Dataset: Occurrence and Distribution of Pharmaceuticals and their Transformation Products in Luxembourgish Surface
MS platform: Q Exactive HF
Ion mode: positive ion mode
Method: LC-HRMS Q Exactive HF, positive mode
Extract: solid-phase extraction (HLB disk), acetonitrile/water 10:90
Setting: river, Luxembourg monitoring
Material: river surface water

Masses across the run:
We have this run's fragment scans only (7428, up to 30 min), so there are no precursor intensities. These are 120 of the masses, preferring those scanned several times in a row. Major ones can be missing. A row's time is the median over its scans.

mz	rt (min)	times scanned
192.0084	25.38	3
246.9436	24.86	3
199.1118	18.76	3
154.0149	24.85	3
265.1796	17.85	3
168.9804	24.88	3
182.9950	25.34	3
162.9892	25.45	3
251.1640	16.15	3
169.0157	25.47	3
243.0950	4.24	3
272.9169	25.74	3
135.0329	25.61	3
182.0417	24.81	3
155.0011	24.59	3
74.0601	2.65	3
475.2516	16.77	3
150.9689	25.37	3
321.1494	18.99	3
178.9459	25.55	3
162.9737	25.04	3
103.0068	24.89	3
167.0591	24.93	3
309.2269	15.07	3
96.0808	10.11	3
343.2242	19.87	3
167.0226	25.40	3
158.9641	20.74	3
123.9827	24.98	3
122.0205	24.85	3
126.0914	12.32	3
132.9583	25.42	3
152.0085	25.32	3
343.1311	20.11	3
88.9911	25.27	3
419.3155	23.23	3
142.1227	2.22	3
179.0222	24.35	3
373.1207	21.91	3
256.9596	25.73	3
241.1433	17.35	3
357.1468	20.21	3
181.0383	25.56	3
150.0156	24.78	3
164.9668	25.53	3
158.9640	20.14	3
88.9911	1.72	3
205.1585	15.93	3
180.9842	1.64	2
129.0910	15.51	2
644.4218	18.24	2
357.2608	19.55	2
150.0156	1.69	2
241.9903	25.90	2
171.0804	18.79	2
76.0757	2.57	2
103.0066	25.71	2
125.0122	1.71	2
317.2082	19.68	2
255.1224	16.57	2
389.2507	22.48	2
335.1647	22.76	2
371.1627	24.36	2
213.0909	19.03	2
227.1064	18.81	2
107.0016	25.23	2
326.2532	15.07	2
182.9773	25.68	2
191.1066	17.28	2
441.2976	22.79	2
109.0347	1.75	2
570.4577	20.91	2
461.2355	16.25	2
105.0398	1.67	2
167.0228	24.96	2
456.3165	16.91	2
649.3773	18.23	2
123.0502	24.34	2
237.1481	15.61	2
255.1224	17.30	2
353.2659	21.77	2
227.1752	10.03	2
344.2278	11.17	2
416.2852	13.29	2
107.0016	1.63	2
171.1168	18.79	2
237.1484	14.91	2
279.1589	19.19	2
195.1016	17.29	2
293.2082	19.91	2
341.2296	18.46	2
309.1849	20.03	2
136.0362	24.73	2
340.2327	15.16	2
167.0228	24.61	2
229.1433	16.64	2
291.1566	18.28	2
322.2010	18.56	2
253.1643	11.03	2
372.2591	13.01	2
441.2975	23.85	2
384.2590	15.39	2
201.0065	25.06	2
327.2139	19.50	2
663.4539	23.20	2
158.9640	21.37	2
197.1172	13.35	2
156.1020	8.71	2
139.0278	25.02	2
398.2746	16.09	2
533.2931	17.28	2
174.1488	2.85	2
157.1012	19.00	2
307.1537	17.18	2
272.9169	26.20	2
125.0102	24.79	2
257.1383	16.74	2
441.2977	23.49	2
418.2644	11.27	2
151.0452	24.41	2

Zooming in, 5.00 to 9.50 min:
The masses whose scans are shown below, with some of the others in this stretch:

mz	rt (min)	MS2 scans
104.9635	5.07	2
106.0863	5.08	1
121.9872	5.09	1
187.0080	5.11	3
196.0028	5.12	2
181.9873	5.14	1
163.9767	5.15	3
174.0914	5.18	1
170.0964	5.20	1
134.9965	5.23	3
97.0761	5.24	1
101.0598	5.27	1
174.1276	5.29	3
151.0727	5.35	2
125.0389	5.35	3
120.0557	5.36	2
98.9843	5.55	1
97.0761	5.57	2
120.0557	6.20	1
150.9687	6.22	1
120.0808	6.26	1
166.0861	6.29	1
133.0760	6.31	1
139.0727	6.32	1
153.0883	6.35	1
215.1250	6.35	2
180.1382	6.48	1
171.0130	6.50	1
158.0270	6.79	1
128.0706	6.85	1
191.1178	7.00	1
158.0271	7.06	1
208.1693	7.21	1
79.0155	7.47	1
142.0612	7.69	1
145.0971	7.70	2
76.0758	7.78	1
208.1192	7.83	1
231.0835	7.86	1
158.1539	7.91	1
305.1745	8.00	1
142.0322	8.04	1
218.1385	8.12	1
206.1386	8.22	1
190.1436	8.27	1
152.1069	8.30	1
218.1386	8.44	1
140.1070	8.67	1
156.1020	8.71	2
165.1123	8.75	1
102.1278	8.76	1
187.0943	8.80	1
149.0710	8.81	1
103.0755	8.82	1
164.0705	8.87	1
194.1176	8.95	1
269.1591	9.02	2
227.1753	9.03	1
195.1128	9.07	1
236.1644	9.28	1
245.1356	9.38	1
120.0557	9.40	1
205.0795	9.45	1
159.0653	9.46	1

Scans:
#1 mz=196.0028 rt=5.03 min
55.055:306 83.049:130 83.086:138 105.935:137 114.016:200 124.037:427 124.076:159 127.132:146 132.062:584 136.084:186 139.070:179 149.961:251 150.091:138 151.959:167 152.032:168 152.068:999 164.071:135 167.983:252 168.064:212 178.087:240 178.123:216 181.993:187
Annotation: Probably not a sample metabolite as such: iron adduct ion, FeC4H12O5+. A better scan would help confirm this.

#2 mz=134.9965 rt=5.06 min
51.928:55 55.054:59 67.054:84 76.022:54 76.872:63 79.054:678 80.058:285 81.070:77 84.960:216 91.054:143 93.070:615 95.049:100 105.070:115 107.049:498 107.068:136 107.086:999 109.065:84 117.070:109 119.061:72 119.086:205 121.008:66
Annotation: Not annotated.

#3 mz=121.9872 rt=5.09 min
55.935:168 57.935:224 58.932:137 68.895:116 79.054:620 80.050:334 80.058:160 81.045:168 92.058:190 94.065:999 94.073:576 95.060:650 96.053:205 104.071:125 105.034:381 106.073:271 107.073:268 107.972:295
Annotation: No confident match or formula.

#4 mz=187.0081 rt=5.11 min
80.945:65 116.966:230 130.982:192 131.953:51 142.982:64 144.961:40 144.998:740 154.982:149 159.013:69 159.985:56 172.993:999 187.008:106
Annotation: Losses from the precursor: CH4O to 154.982, C2H2O to 144.998.

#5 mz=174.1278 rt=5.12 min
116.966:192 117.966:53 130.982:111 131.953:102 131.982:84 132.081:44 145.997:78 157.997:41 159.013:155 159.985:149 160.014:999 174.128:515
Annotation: Ion formula probably C12H16N+. This ion alone may not settle the call. Some main peaks are unassigned, so the spectrum may be mixed.

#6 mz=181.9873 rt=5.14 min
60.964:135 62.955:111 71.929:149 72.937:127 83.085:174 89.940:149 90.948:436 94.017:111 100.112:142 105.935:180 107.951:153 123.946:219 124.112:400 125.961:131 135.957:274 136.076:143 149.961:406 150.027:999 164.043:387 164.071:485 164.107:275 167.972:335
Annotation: Reads as inorganic or metal-containing ion.

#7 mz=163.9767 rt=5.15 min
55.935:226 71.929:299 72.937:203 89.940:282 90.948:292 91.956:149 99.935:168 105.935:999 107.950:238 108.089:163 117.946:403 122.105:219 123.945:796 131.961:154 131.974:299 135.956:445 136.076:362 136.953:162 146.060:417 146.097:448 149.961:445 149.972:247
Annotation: Reads as inorganic or metal-containing ion.

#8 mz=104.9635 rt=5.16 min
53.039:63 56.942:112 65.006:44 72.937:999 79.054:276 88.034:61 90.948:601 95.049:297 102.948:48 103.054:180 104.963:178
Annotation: Probably not a sample metabolite as such: iron adduct ion, FeCH5O2+.

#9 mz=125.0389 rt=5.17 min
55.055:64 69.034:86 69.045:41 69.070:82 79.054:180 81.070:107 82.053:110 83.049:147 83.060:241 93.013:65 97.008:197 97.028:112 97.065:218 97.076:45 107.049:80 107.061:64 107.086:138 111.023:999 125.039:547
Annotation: Losses from the precursor: C2H4 to 97.008.

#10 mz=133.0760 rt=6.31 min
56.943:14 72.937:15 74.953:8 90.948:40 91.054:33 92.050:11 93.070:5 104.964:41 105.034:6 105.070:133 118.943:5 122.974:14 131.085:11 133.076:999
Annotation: The ion is C8H9N2+.

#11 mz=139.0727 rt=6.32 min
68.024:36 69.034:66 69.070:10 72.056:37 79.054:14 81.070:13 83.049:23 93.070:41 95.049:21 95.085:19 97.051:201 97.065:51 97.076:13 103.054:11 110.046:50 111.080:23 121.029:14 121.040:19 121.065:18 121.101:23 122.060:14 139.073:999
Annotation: The ion is C4H7N6+. May be an in-source fragment.

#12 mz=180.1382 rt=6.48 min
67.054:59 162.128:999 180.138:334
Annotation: The ion is C11H18NO+.

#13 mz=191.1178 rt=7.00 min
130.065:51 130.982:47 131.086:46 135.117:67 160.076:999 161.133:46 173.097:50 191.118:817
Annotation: C11H15N2O+; most likely C11H14N2O as [M+H]+. No structure assigned.
Structure candidates for C11H14N2O [M+H]+, most likely first:
  N-Methylserotonin, CNCCc1c[nH]c2ccc(O)cc12 0.21
  alline, CN1CCC2(O)c3ccccc3NC12 0.05
  other 0.74

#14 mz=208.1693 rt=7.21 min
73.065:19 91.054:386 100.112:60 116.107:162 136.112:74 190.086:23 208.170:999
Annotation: The ion is C13H22NO+.
Structure candidates for C13H22NO [M]+, most likely first:
  C[N+](C)(CCCCO)Cc1ccccc1 (in silico) 0.14
  CCC(O)C[N+](C)(C)Cc1ccccc1 (in silico) 0.08
  other 0.78

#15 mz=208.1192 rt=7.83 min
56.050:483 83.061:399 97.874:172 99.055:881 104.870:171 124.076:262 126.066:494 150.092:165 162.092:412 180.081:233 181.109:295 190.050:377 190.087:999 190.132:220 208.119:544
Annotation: Losses from the precursor: HCN to 181.109. Low-mass fragments fit 126.066 C5H8N3O+, 99.055 C4H7N2O+, 83.061 C4H7N2+, 56.050 C3H6N+.

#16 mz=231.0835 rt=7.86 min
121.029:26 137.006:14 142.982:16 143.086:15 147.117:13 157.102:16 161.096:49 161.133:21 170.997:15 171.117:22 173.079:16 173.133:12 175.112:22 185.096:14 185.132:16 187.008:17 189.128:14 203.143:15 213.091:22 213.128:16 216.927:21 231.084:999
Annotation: Low-mass fragments fit 171.117 C13H15+, 157.102 C12H13+, 143.086 C11H11+.

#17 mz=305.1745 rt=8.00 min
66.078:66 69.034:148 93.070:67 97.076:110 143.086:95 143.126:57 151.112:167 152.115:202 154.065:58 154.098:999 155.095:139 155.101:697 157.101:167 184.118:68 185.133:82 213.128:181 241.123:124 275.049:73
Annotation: Low-mass fragments fit 157.101 C12H13+, 154.098 C7H12N3O+, 151.112 C10H15O+, 97.076 C5H9N2+, 69.034 C4H5O+.

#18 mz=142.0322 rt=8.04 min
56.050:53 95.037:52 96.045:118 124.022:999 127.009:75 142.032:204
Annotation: The ion is C6H8NOS+.

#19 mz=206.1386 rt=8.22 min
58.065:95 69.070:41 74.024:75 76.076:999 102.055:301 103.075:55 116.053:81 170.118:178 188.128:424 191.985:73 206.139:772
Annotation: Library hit: Dexpanthenol; C9H19NO4; [M+H]+; CC(C)(CO)C(O)C(=O)NCCCO. No standard was run, so an isomer is possible.

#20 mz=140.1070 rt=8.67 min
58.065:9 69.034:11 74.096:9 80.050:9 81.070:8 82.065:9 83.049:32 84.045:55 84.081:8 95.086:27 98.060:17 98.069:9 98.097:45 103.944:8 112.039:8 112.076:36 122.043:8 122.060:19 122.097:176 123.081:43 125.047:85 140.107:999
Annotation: C8H14NO+; most likely C8H13NO as [M+H]+. No structure assigned.
Structure candidates for C8H13NO [M+H]+, most likely first:
  5-imino-3,3-dimethylcyclohexan-1-one, CC1(C)CC(=N)CC(=O)C1 0.21
  CC1=CC(=O)CC(C)(C)N1 (in silico) 0.03
  other 0.76

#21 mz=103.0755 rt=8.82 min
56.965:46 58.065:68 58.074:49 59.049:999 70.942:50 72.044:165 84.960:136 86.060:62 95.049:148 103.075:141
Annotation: Ion formula probably C5H11O2+. This spectrum alone may not be enough to confirm it.

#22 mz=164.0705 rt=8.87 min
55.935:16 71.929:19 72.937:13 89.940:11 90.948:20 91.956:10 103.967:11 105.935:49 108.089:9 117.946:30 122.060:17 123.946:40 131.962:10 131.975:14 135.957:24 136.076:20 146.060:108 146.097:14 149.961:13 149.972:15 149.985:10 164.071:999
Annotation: Losses from the precursor: H2O to 146.060, CO to 136.076, C2H2O to 122.060. C9H10NO2+; most likely C9H9NO2 as [M+H]+. No structure assigned.

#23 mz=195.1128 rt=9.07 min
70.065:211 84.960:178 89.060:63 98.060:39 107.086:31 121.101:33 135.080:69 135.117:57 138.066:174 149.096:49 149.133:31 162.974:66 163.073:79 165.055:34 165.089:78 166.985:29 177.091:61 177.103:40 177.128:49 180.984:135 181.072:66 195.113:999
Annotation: Losses from the precursor: H2O to 177.103. Ion formula probably C10H15N2O2+.

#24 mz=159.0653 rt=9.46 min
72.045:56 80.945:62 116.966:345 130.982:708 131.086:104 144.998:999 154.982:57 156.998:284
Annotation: Ion formula probably C7H11O4+. This spectrum alone may not be enough to confirm it.

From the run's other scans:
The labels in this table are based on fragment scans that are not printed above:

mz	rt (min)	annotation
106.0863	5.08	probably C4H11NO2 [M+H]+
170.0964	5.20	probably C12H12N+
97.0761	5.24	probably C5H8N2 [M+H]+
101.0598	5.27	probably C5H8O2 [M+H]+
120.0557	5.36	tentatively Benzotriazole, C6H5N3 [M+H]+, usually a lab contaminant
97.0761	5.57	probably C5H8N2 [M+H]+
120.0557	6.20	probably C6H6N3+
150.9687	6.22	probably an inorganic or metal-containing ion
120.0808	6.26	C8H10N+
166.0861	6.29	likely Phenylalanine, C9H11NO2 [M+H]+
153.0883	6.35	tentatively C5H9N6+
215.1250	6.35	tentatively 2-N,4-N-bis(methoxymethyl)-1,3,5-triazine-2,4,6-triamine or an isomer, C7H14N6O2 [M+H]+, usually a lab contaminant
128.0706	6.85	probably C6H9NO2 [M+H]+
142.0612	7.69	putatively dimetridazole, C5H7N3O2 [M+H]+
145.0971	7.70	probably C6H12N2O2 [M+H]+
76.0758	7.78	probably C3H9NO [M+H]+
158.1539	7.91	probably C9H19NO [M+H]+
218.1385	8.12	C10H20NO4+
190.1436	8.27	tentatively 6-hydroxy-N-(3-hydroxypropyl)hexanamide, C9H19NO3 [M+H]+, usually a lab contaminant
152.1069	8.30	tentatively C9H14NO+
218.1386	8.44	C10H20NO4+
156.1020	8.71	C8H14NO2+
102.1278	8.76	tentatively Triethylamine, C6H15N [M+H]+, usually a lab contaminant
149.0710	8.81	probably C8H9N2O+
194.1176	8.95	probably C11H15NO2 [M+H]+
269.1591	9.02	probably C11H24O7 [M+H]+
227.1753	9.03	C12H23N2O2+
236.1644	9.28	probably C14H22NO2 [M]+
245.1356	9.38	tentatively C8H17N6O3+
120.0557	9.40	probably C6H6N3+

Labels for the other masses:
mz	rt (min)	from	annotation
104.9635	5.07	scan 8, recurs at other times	probably an iron adduct ion (perhaps background, or a peak's tail)
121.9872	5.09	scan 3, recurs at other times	unknown (perhaps background, or a peak's tail)
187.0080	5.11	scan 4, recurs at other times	unknown (perhaps background, or a peak's tail)
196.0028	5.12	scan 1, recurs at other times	probably an iron adduct ion (perhaps background, or a peak's tail)
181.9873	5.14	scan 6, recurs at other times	probably an inorganic or metal-containing ion (perhaps background, or a peak's tail)
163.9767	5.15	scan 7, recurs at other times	probably an inorganic or metal-containing ion (perhaps background, or a peak's tail)
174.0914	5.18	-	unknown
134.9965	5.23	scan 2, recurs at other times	unknown (perhaps background, or a peak's tail)
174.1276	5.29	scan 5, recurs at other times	tentatively C12H16N+ (the spectrum may be mixed) (perhaps background, or a peak's tail)
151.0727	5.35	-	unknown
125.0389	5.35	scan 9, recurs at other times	unknown (perhaps background, or a peak's tail)
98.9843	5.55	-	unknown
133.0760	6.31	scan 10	probably C8H9N2+
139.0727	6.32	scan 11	probably C4H7N6+
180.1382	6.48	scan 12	C11H18NO+
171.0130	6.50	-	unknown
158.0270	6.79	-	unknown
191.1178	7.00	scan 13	probably C11H14N2O [M+H]+
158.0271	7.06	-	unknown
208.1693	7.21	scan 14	C13H22NO+
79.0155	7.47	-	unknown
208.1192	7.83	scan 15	unknown
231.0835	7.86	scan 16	unknown
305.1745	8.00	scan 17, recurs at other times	unknown (perhaps background, or a peak's tail)
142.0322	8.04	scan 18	C6H8NOS+
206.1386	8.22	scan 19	putatively Dexpanthenol, C9H19NO4 [M+H]+
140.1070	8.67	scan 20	probably C8H13NO [M+H]+
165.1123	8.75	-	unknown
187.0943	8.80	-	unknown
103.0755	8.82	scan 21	tentatively C5H11O2+
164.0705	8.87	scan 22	probably C9H9NO2 [M+H]+
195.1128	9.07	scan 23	tentatively C10H15N2O2+
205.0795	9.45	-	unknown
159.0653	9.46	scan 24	tentatively C7H11O4+